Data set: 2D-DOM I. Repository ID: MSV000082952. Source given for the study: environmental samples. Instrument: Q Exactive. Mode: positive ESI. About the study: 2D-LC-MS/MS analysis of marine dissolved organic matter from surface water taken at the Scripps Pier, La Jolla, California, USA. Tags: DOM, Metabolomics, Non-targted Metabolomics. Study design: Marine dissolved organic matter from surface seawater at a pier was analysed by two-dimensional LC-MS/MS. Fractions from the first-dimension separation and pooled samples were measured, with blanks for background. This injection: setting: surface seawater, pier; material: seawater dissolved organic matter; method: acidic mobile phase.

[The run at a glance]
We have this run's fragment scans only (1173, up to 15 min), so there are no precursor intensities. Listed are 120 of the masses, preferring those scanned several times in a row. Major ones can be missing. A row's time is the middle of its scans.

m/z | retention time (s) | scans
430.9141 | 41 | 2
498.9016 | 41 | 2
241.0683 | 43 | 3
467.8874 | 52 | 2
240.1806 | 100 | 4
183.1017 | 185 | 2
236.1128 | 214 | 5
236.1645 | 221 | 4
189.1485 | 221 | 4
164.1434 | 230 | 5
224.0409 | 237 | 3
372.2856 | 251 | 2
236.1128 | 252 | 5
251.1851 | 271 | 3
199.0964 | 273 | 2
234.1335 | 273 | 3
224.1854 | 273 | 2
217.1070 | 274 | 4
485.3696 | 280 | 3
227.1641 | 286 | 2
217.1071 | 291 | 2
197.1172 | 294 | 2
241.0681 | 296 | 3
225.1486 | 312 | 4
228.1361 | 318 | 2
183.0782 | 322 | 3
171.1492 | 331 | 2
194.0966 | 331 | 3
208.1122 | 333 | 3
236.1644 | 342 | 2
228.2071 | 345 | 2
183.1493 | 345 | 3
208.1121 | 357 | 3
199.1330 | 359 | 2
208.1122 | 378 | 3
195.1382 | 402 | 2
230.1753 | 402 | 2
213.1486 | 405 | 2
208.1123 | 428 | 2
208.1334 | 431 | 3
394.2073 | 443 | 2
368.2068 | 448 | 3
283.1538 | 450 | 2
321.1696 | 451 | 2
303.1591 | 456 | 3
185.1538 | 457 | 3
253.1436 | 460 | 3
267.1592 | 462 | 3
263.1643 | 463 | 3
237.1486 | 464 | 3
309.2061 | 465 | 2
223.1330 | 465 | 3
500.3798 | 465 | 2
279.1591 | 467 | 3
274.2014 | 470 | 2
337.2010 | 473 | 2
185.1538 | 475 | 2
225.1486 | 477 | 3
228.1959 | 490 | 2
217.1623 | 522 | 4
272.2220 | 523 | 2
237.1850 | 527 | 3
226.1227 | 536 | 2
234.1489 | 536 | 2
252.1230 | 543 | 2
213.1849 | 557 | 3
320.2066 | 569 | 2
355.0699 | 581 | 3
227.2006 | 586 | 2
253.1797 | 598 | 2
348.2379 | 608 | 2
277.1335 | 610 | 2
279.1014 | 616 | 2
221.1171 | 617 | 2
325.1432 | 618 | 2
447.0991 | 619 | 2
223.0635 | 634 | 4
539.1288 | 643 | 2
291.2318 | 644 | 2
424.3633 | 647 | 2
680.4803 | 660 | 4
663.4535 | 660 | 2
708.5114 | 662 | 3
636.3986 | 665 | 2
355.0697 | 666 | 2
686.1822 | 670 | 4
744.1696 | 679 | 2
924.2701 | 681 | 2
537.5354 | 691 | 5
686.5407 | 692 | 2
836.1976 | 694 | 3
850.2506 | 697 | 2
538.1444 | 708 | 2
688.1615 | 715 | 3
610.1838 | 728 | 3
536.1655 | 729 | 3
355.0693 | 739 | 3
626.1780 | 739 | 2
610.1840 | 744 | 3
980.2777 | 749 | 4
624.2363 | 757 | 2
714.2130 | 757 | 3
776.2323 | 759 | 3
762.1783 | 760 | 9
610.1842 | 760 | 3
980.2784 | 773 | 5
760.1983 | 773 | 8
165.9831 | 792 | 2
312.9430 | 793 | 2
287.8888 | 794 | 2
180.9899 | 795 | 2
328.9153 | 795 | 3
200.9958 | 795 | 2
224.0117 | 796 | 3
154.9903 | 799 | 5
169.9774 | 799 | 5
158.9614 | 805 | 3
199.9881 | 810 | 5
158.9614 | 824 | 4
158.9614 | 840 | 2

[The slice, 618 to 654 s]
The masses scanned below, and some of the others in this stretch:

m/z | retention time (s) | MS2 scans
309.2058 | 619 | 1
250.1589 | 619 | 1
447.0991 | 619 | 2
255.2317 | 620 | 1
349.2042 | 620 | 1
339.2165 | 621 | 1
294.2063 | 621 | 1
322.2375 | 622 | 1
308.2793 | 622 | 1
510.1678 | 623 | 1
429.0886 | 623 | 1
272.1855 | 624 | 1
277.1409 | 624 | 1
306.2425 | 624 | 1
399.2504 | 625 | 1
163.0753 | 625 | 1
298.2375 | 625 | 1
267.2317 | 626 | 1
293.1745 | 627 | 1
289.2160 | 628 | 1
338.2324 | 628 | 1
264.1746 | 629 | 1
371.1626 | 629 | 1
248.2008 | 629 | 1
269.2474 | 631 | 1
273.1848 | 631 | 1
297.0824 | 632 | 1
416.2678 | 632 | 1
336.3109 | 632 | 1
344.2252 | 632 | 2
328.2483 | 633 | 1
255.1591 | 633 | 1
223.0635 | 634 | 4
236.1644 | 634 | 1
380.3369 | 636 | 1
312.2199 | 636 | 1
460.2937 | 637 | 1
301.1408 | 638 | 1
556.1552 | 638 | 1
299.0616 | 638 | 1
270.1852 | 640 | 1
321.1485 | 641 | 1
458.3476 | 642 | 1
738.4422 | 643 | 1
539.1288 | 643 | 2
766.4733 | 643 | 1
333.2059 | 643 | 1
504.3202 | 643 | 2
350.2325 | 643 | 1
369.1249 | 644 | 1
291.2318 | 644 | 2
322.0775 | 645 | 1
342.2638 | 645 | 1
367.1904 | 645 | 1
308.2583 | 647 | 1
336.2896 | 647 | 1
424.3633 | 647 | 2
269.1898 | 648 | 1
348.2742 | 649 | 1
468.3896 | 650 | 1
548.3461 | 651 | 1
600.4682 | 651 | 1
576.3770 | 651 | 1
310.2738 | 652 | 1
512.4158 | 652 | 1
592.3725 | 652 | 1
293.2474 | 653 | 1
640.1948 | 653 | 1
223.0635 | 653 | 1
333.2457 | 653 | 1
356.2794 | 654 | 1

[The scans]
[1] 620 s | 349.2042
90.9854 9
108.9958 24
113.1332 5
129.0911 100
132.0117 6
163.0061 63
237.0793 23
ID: Formula only (level 4): C17H32O5S, [M+H]+.
Peak assignments: 90.9854: C2H3O2S+ | 108.9958: C2H5O3S+ | 113.1332: C8H17+ | 129.0911: C7H13O2+ | 163.0061: C5H7O4S+ (loss of C12H26O) | 237.0793: C9H17O5S+ (loss of C8H16)

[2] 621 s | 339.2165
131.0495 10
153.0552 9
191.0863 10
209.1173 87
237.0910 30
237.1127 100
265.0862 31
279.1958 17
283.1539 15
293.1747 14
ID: Ion C19H31O5+, likely [M+H]+ of C19H30O5; structure open. Confidence 0.77.
Peak assignments: 131.0495: C9H7O+ | 153.0552: C8H9O3+ (loss of C11H22O2) | 209.1173: C12H17O3+ (loss of C7H14O2) | 237.1127: C13H17O4+ (loss of C6H14O) | 279.1958: C17H27O3+ (loss of C2H4O2) | 283.1539: C15H23O5+ (loss of C4H8) | 293.1747: C17H25O4+ (loss of C2H6O)

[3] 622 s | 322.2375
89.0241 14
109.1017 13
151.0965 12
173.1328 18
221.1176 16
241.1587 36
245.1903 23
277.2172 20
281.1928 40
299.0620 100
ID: Tentative composition C19H32NO3+.

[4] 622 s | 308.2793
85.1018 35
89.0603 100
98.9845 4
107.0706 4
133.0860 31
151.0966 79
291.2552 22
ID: Tentatively 2-[2-(2-decoxyethoxy)ethoxy]ethanol, CCCCCCCCCCOCCOCCOCCO or a related isomer (C16H34O4, [M+NH4]+). Confidence 0.56. Likely class: Organooxygen compounds.
Peak assignments: 85.1018: C6H13+ | 107.0706: C4H11O3+ | 151.0966: C6H15O4+ (loss of C10H23N)

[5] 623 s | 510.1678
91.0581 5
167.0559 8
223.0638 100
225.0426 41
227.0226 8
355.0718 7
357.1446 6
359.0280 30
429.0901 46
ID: Reads as siloxane background ion. Confidence 0.95.

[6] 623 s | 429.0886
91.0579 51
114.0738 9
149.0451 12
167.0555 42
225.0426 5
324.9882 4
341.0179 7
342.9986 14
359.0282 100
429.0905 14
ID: Reads as siloxane background ion. Confidence 0.95.

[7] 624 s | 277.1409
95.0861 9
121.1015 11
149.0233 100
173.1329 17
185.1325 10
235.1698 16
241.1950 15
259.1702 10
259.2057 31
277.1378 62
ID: By mass alone: 121.1015 C9H13+, 95.0861 C7H11+. Formula: undetermined. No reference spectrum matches.

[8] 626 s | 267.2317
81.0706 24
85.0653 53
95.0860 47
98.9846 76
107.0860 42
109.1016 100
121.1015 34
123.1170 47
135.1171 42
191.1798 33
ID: The ion is C17H31O2+. Confidence 0.99.
Peak assignments: 81.0706: C6H9+ (loss of C11H22O2) | 85.0653: C5H9O+ (loss of C12H22O) | 95.0860: C7H11+ (loss of C10H20O2) | 107.0860: C8H11+ (loss of C9H20O2) | 109.1016: C8H13+ (loss of C9H18O2) | 121.1015: C9H13+ (loss of C8H18O2) | 123.1170: C9H15+ (loss of C8H16O2) | 135.1171: C10H15+ (loss of C7H16O2) | 191.1798: C14H23+ (loss of C3H8O2)

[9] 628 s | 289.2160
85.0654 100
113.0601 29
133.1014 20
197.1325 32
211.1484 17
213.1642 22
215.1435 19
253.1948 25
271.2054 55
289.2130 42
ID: The ion is C19H29O2+. Confidence 1.00.
Peak assignments: 85.0654: C5H9O+ | 113.0601: C6H9O2+ (loss of C13H20) | 133.1014: C10H13+ (loss of C9H16O2) | 211.1484: C16H19+ | 213.1642: C16H21+ (loss of C3H8O2) | 215.1435: C15H19O+ (loss of C4H10O) | 253.1948: C19H25+ (loss of 2 H2O) | 271.2054: C19H27O+ (loss of H2O)

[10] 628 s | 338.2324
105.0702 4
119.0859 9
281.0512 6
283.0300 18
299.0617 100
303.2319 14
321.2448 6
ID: Reads as siloxane background ion. Confidence 0.95.

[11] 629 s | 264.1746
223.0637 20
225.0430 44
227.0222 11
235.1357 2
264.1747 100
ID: Reads as siloxane background ion. Confidence 0.95.

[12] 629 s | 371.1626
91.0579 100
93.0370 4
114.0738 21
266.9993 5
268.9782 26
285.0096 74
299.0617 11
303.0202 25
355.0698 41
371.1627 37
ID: Reads as siloxane background ion. Confidence 0.95.

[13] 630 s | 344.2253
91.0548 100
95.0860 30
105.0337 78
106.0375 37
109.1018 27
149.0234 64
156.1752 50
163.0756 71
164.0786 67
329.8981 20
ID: Tentative composition C18H34NO3S+. Confidence 0.79.
Peak assignments: 91.0548: C7H7+ | 95.0860: C7H11+ | 105.0337: C7H5O+ | 109.1018: C8H13+ | 156.1752: C10H22N+ (loss of C8H12O3S) | 163.0756: C10H11O2+

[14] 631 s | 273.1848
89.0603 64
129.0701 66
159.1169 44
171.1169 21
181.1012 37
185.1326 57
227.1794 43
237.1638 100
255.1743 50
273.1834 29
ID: The ion is C18H25O2+. Confidence 1.00.
Peak assignments: 129.0701: C10H9+ (loss of C8H16O2) | 159.1169: C12H15+ (loss of C6H10O2) | 171.1169: C13H15+ (loss of C5H10O2) | 185.1326: C14H17+ (loss of C4H8O2) | 227.1794: C17H23+ (loss of CH2O2) | 237.1638: C18H21+ (loss of 2 H2O) | 255.1743: C18H23O+ (loss of H2O) | 273.1834: C18H25O2+ (precursor)

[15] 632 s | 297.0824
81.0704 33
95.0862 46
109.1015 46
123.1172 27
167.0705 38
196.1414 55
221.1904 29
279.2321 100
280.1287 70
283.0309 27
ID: By mass alone: 95.0862 C7H11+, 81.0704 C6H9+. Formula: undetermined. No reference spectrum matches.

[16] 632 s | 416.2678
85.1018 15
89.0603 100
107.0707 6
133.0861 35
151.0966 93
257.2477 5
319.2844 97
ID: [M+NH4]+ of C18H38O7S; probably 2-[2-(2-dodecoxyethoxy)ethoxy]ethyl hydrogen sulfate, CCCCCCCCCCCCOCCOCCOCCOS(=O)(=O)O or a near isomer. Confidence 0.70. Likely class: Organic sulfuric acids and derivatives.
Peak assignments: 85.1018: C6H13+ | 89.0603: C4H9O2+ | 107.0707: C4H11O3+ | 133.0861: C6H13O3+ | 151.0966: C6H15O4+ | 257.2477: C16H33O2+ | 319.2844: C18H39O4+ (loss of H3NO3S)

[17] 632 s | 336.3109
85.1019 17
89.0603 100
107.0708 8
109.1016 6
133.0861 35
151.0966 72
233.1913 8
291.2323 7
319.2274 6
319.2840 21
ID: [M+NH4]+ of C18H38O4; probably Triethylene Glycol Monododecyl Ether, CCCCCCCCCCCCOCCOCCOCCO or a near isomer. Confidence 0.71. Likely class: Organooxygen compounds.
Peak assignments: 85.1019: C6H13+ | 107.0708: C4H11O3+ | 109.1016: C8H13+ | 151.0966: C6H15O4+ (loss of C12H27N) | 319.2840: C18H39O4+ (loss of NH3)

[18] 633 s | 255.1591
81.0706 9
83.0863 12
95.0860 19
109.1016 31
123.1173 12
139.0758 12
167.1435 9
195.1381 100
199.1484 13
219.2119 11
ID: Ion C14H23O4+, likely [M+H]+ of C14H22O4; structure open. Confidence 0.86.
Peak assignments: 81.0706: C6H9+ (loss of C8H14O4) | 83.0863: C6H11+ (loss of C8H12O4) | 95.0860: C7H11+ (loss of C7H12O4) | 109.1016: C8H13+ (loss of C6H10O4) | 123.1173: C9H15+ (loss of C5H8O4) | 139.0758: C8H11O2+ (loss of C6H12O2) | 167.1435: C11H19O+ (loss of C3H4O3) | 195.1381: C12H19O2+ (loss of C2H4O2)

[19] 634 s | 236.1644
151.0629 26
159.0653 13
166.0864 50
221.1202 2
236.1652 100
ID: [M+H]+ of C14H21NO2; best candidate, uncertain: Padimate A, CCCCCOC(=O)c1ccc(N(C)C)cc1. Confidence 0.63. Likely class: Benzene and substituted derivatives.
Possible structures for C14H21NO2 [M+H]+ (probability): Padimate A, CCCCCOC(=O)c1ccc(N(C)C)cc1, p=0.78 | 3-methylbutyl 3-(dimethylamino)benzoate, CC(C)CCOC(=O)c1cccc(N(C)C)c1, p=0.04 | not listed, p=0.18
Peak assignments: 151.0629: C8H9NO2+• | 166.0864: C9H12NO2+ (loss of C5H10) | 236.1652: C14H22NO2+ (precursor)

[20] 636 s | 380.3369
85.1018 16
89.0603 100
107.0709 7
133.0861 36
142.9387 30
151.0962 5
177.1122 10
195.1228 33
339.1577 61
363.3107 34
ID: [M+NH4]+ of C20H42O5; probably 3,6,9,12-Tetraoxatetracosan-1-ol, CCCCCCCCCCCCOCCOCCOCCOCCO or a near isomer. Confidence 0.83. Likely class: Organooxygen compounds.
Peak assignments: 85.1018: C6H13+ | 107.0709: C4H11O3+ | 151.0962: C6H15O4+ | 195.1228: C8H19O5+ (loss of C12H27N) | 363.3107: C20H43O5+ (loss of NH3)

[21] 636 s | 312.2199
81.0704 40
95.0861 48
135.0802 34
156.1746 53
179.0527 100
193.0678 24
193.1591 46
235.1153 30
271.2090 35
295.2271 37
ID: By mass alone: 156.1746 C10H22N+, 95.0861 C7H11+, 81.0704 C6H9+. Formula: undetermined. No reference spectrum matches.

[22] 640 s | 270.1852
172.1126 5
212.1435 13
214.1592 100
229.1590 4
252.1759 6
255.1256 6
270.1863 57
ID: Ion C18H24NO+, likely [M+H]+ of C18H23NO; structure open. Confidence 0.87. Likely class: Indoles and derivatives.
Peak assignments: 172.1126: C12H14N+ (loss of C6H10O) | 212.1435: C15H18N+ (loss of C3H6O) | 214.1592: C15H20N+ (loss of C3H4O) | 229.1590: C16H21O+ (loss of C2H3N) | 252.1759: C18H22N+ (loss of H2O) | 270.1863: C18H24NO+ (precursor)

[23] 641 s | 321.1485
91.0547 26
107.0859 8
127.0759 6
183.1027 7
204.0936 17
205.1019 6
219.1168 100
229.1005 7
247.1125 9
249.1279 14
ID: Tentative composition C21H21O3+. Confidence 0.64.
Peak assignments: 91.0547: C7H7+ | 107.0859: C8H11+ | 127.0759: C7H11O2+ (loss of C14H10O) | 183.1027: C10H15O3+ (loss of C11H6) | 204.0936: C16H12+• | 205.1019: C16H13+ (loss of C5H8O3) | 219.1168: C17H15+ (loss of C4H6O3) | 247.1125: C18H15O+ (loss of C3H6O2) | 249.1279: C18H17O+ (loss of C3H4O2)

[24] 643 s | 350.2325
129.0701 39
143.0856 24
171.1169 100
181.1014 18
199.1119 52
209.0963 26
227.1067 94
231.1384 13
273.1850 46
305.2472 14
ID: Ion C20H32NO4+, likely [M+NH4]+ of C20H28O4; structure open. Confidence 0.98.
Peak assignments: 129.0701: C10H9+ | 143.0856: C11H11+ | 171.1169: C13H15+ (loss of C7H17NO4) | 181.1014: C14H13+ | 231.1384: C15H19O2+ (loss of C5H13NO2) | 273.1850: C18H25O2+ (loss of C2H7NO2)

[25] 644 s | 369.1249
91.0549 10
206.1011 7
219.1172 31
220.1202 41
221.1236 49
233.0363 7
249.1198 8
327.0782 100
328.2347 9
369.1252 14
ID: Ion C21H22O4P+, likely [M+H]+ of C21H21O4P; structure open. Confidence 0.94.
Peak assignments: 91.0549: C7H7+ | 219.1172: C17H15+ (loss of C4H7O4P) | 233.0363: C12H10O3P+ (loss of C9H12O) | 327.0782: C18H16O4P+ (loss of C3H6) | 369.1252: C21H22O4P+ (precursor)

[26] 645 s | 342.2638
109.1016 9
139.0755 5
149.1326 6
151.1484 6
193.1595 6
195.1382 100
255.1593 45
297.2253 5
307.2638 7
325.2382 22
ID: The ion is C19H36NO4+. Confidence 0.98.
Peak assignments: 109.1016: C8H13+ | 139.0755: C8H11O2+ | 149.1326: C11H17+ (loss of C8H19NO4) | 151.1484: C11H19+ (loss of C8H17NO4) | 193.1595: C13H21O+ (loss of C6H15NO3) | 195.1382: C12H19O2+ (loss of C7H17NO2) | 255.1593: C14H23O4+ (loss of C5H13N) | 325.2382: C19H33O4+ (loss of NH3)

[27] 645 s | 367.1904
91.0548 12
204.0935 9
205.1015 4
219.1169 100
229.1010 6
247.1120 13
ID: Tentative composition C23H27O4+. Confidence 0.84.
Peak assignments: 91.0548: C7H7+ | 205.1015: C16H13+ (loss of C7H14O4) | 219.1169: C17H15+ (loss of C6H12O4) | 247.1120: C18H15O+ (loss of C5H12O3)

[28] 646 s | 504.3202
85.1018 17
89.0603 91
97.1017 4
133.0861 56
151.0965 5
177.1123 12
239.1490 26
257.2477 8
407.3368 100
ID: [M+NH4]+ of C22H46O9S; probably C12-alkyl-5-ethoxy-sulfate, CCCCCCCCCCCCOCCOCCOCCOCCOCCOS(=O)(=O)O or a near isomer. Confidence 0.74. Likely class: Organic sulfuric acids and derivatives.
Peak assignments: 85.1018: C6H13+ | 89.0603: C4H9O2+ | 97.1017: C7H13+ | 133.0861: C6H13O3+ | 151.0965: C6H15O4+ | 177.1123: C8H17O4+ | 239.1490: C10H23O6+ | 257.2477: C16H33O2+ | 407.3368: C22H47O6+ (loss of H3NO3S)

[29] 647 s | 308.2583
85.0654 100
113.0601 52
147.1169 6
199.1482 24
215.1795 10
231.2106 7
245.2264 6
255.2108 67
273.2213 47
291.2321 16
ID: Ion C19H34NO2+, likely [M+NH4]+ of C19H30O2; structure open. Confidence 0.95.
Possible structures for C19H30O2 [M+NH4]+ (probability): Androsterone, CC12CCC3C(CCC4CC(O)CCC43C)C1CCC2=O, p=0.11 | 3-Hydroxyandrostan-16-one, CC12CCC3C(CCC4CC(O)CCC43C)C1CC(=O)C2, p=0.11 | not listed, p=0.78
Peak assignments: 85.0654: C5H9O+ | 113.0601: C6H9O2+ (loss of C13H25N) | 147.1169: C11H15+ (loss of C8H19NO2) | 215.1795: C16H23+ | 231.2106: C17H27+ (loss of C2H7NO2) | 245.2264: C18H29+ (loss of CH5NO2) | 255.2108: C19H27+ (loss of 2 H2O + NH3) | 273.2213: C19H29O+ (loss of H2O + NH3) | 291.2321: C19H31O2+ (loss of NH3)

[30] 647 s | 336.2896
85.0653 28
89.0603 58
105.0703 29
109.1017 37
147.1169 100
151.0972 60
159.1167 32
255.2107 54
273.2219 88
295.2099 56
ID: The ion is C21H38NO2+. Confidence 1.00.
Peak assignments: 85.0653: C5H9O+ | 105.0703: C8H9+ | 109.1017: C8H13+ | 147.1169: C11H15+ (loss of C10H23NO2) | 159.1167: C12H15+ | 255.2107: C19H27+ | 273.2219: C19H29O+

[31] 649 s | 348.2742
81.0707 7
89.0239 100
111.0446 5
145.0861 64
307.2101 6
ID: Ion C18H38NO5+, likely [M+NH4]+ of C18H34O5; structure open. Confidence 0.92.
Peak assignments: 81.0707: C6H9+ | 89.0239: C3H5O3+ | 111.0446: C6H7O2+ | 145.0861: C7H13O3+

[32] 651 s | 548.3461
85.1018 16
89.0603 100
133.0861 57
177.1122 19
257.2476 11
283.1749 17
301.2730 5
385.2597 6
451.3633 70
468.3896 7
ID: Tentatively CCCCCCCCCCCCOCCOCCOCCOCCOCCOCCOS(=O)(=O)O or a related isomer (C24H50O10S, [M+NH4]+). Confidence 0.70. Likely class: Organic sulfuric acids and derivatives.
Peak assignments: 85.1018: C6H13+ | 89.0603: C4H9O2+ | 133.0861: C6H13O3+ | 177.1122: C8H17O4+ | 257.2476: C16H33O2+ | 283.1749: C12H27O7+ | 385.2597: C21H37O6+ | 451.3633: C24H51O7+ (loss of H3NO3S)

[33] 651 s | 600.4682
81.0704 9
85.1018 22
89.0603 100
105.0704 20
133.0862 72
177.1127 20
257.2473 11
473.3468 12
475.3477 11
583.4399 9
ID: Tentative: Polidocanol (C30H62O10, [M+NH4]+), CCCCCCCCCCCCOCCOCCOCCOCCOCCOCCOCCOCCOCCO, or a close isomer. The spectrum does not place double bonds or branches. Belongs to Organic oxygen compounds / Organooxygen compounds.
Peak assignments: 85.1018: C6H13+ | 89.0603: C4H9O2+ | 133.0862: C6H13O3+ | 177.1127: C8H17O4+ | 257.2473: C16H33O2+

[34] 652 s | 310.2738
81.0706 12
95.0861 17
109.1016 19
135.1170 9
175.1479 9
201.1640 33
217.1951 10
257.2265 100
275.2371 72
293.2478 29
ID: The ion is C19H36NO2+. Confidence 1.00.
Peak assignments: 81.0706: C6H9+ | 95.0861: C7H11+ | 109.1016: C8H13+ | 135.1170: C10H15+ (loss of C9H21NO2) | 217.1951: C16H25+ | 257.2265: C19H29+ (loss of 2 H2O + NH3) | 275.2371: C19H31O+ (loss of H2O + NH3) | 293.2478: C19H33O2+ (loss of NH3)

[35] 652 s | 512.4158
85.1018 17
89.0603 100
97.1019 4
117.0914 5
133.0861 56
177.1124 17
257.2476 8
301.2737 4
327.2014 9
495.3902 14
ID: The ion is C26H58NO8+. Confidence 0.99. Likely class: Organooxygen compounds.
Peak assignments: 85.1018: C6H13+ | 89.0603: C4H9O2+ | 97.1019: C7H13+ | 117.0914: C6H13O2+ | 133.0861: C6H13O3+ | 177.1124: C8H17O4+ | 257.2476: C16H33O2+ | 327.2014: C14H31O8+ (loss of C12H27N) | 495.3902: C26H55O8+ (loss of NH3)

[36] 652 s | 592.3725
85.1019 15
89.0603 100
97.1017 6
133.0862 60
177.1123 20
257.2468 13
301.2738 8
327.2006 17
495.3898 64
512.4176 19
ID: Tentatively CCCCCCCCCCCCOCCOCCOCCOCCOCCOCCOCCOS(=O)(=O)O or a related isomer (C26H54O11S, [M+NH4]+). Confidence 0.57. Likely class: Organic sulfuric acids and derivatives.
Peak assignments: 85.1019: C6H13+ | 89.0603: C4H9O2+ | 97.1017: C7H13+ | 133.0862: C6H13O3+ | 177.1123: C8H17O4+ | 301.2738: C18H37O3+ | 495.3898: C26H55O8+ (loss of H3NO3S)

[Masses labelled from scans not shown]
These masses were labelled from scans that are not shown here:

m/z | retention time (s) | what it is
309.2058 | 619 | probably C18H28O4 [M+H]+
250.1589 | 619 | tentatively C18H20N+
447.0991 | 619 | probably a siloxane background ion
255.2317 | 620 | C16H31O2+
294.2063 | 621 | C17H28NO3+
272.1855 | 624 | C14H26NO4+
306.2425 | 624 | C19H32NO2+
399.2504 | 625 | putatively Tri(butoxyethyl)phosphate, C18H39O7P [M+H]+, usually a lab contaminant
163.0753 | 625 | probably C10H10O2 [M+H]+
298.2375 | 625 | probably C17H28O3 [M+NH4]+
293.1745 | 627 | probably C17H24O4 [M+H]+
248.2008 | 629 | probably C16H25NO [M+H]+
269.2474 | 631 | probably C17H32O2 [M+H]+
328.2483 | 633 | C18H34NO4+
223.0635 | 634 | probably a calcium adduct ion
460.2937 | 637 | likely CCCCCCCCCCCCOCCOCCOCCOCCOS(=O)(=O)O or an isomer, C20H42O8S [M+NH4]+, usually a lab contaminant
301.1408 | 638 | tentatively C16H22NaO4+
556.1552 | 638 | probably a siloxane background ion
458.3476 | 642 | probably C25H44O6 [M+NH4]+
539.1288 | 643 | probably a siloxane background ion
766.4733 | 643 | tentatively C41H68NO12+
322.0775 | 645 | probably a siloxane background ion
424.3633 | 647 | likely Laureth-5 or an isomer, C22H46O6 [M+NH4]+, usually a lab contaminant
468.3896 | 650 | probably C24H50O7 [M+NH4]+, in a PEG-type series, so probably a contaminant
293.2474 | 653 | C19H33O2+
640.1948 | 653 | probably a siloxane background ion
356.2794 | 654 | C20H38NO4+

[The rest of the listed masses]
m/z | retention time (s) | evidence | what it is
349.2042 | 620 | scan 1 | probably C17H32O5S [M+H]+
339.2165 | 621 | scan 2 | probably C19H30O5 [M+H]+
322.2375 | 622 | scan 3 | tentatively C19H32NO3+
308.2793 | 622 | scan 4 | tentatively 2-[2-(2-decoxyethoxy)ethoxy]ethanol or an isomer, C16H34O4 [M+NH4]+, usually a lab contaminant
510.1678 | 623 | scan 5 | probably a siloxane background ion
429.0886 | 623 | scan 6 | probably a siloxane background ion
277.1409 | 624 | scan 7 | unassigned
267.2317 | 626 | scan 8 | C17H31O2+
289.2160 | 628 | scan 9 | C19H29O2+
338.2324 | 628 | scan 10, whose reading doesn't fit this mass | unassigned
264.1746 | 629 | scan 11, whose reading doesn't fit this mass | unassigned
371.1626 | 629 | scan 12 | probably a siloxane background ion
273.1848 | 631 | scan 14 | C18H25O2+
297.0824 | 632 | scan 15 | unassigned
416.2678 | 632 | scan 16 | likely 2-[2-(2-dodecoxyethoxy)ethoxy]ethyl hydrogen sulfate or an isomer, C18H38O7S [M+NH4]+, usually a lab contaminant
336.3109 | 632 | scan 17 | likely Triethylene Glycol Monododecyl Ether or an isomer, C18H38O4 [M+NH4]+, usually a lab contaminant
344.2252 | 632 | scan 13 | tentatively C18H34NO3S+
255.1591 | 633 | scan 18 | probably C14H22O4 [M+H]+
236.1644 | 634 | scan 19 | tentatively Padimate A, C14H21NO2 [M+H]+
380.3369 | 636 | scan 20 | likely 3,6,9,12-Tetraoxatetracosan-1-ol or an isomer, C20H42O5 [M+NH4]+, usually a lab contaminant
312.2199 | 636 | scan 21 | unassigned
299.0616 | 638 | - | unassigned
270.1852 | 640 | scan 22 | probably C18H23NO [M+H]+
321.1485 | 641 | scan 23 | tentatively C21H21O3+
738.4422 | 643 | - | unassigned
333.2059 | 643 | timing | probably [M+H]+ of the molecule that gives 350.2325 (C20H28O4)
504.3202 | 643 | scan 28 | likely C12-alkyl-5-ethoxy-sulfate or an isomer, C22H46O9S [M+NH4]+, usually a lab contaminant
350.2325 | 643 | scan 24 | probably C20H28O4 [M+NH4]+
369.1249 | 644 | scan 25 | probably C21H21O4P [M+H]+
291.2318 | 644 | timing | probably [M+H]+ of the molecule that gives 308.2583 (C19H30O2)
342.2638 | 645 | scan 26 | C19H36NO4+
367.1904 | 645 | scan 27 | tentatively C23H27O4+
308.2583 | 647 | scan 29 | probably C19H30O2 [M+NH4]+
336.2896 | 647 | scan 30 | C21H38NO2+
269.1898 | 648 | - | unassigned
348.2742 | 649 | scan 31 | probably C18H34O5 [M+NH4]+
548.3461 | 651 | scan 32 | tentatively CCCCCCCCCCCCOCCOCCOCCOCCOCCOCCOS(=O)(=O)O or an isomer, C24H50O10S [M+NH4]+, usually a lab contaminant
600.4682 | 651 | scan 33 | tentatively Polidocanol or an isomer, C30H62O10 [M+NH4]+, usually a lab contaminant
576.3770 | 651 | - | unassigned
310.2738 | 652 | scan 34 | C19H36NO2+
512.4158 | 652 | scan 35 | C26H58NO8+, in a PEG-type series, so probably a contaminant
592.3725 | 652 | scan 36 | tentatively CCCCCCCCCCCCOCCOCCOCCOCCOCCOCCOCCOS(=O)(=O)O or an isomer, C26H54O11S [M+NH4]+, usually a lab contaminant
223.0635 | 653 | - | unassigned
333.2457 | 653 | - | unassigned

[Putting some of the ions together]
- At 643 s, 2 masses probably come from one molecule, C20H28O4: 350.2325 [M+NH4]+ and 333.2059 [M+H]+.
- At 647 s, 2 masses probably come from one molecule, C19H30O2: 308.2583 [M+NH4]+ and 291.2318 [M+H]+.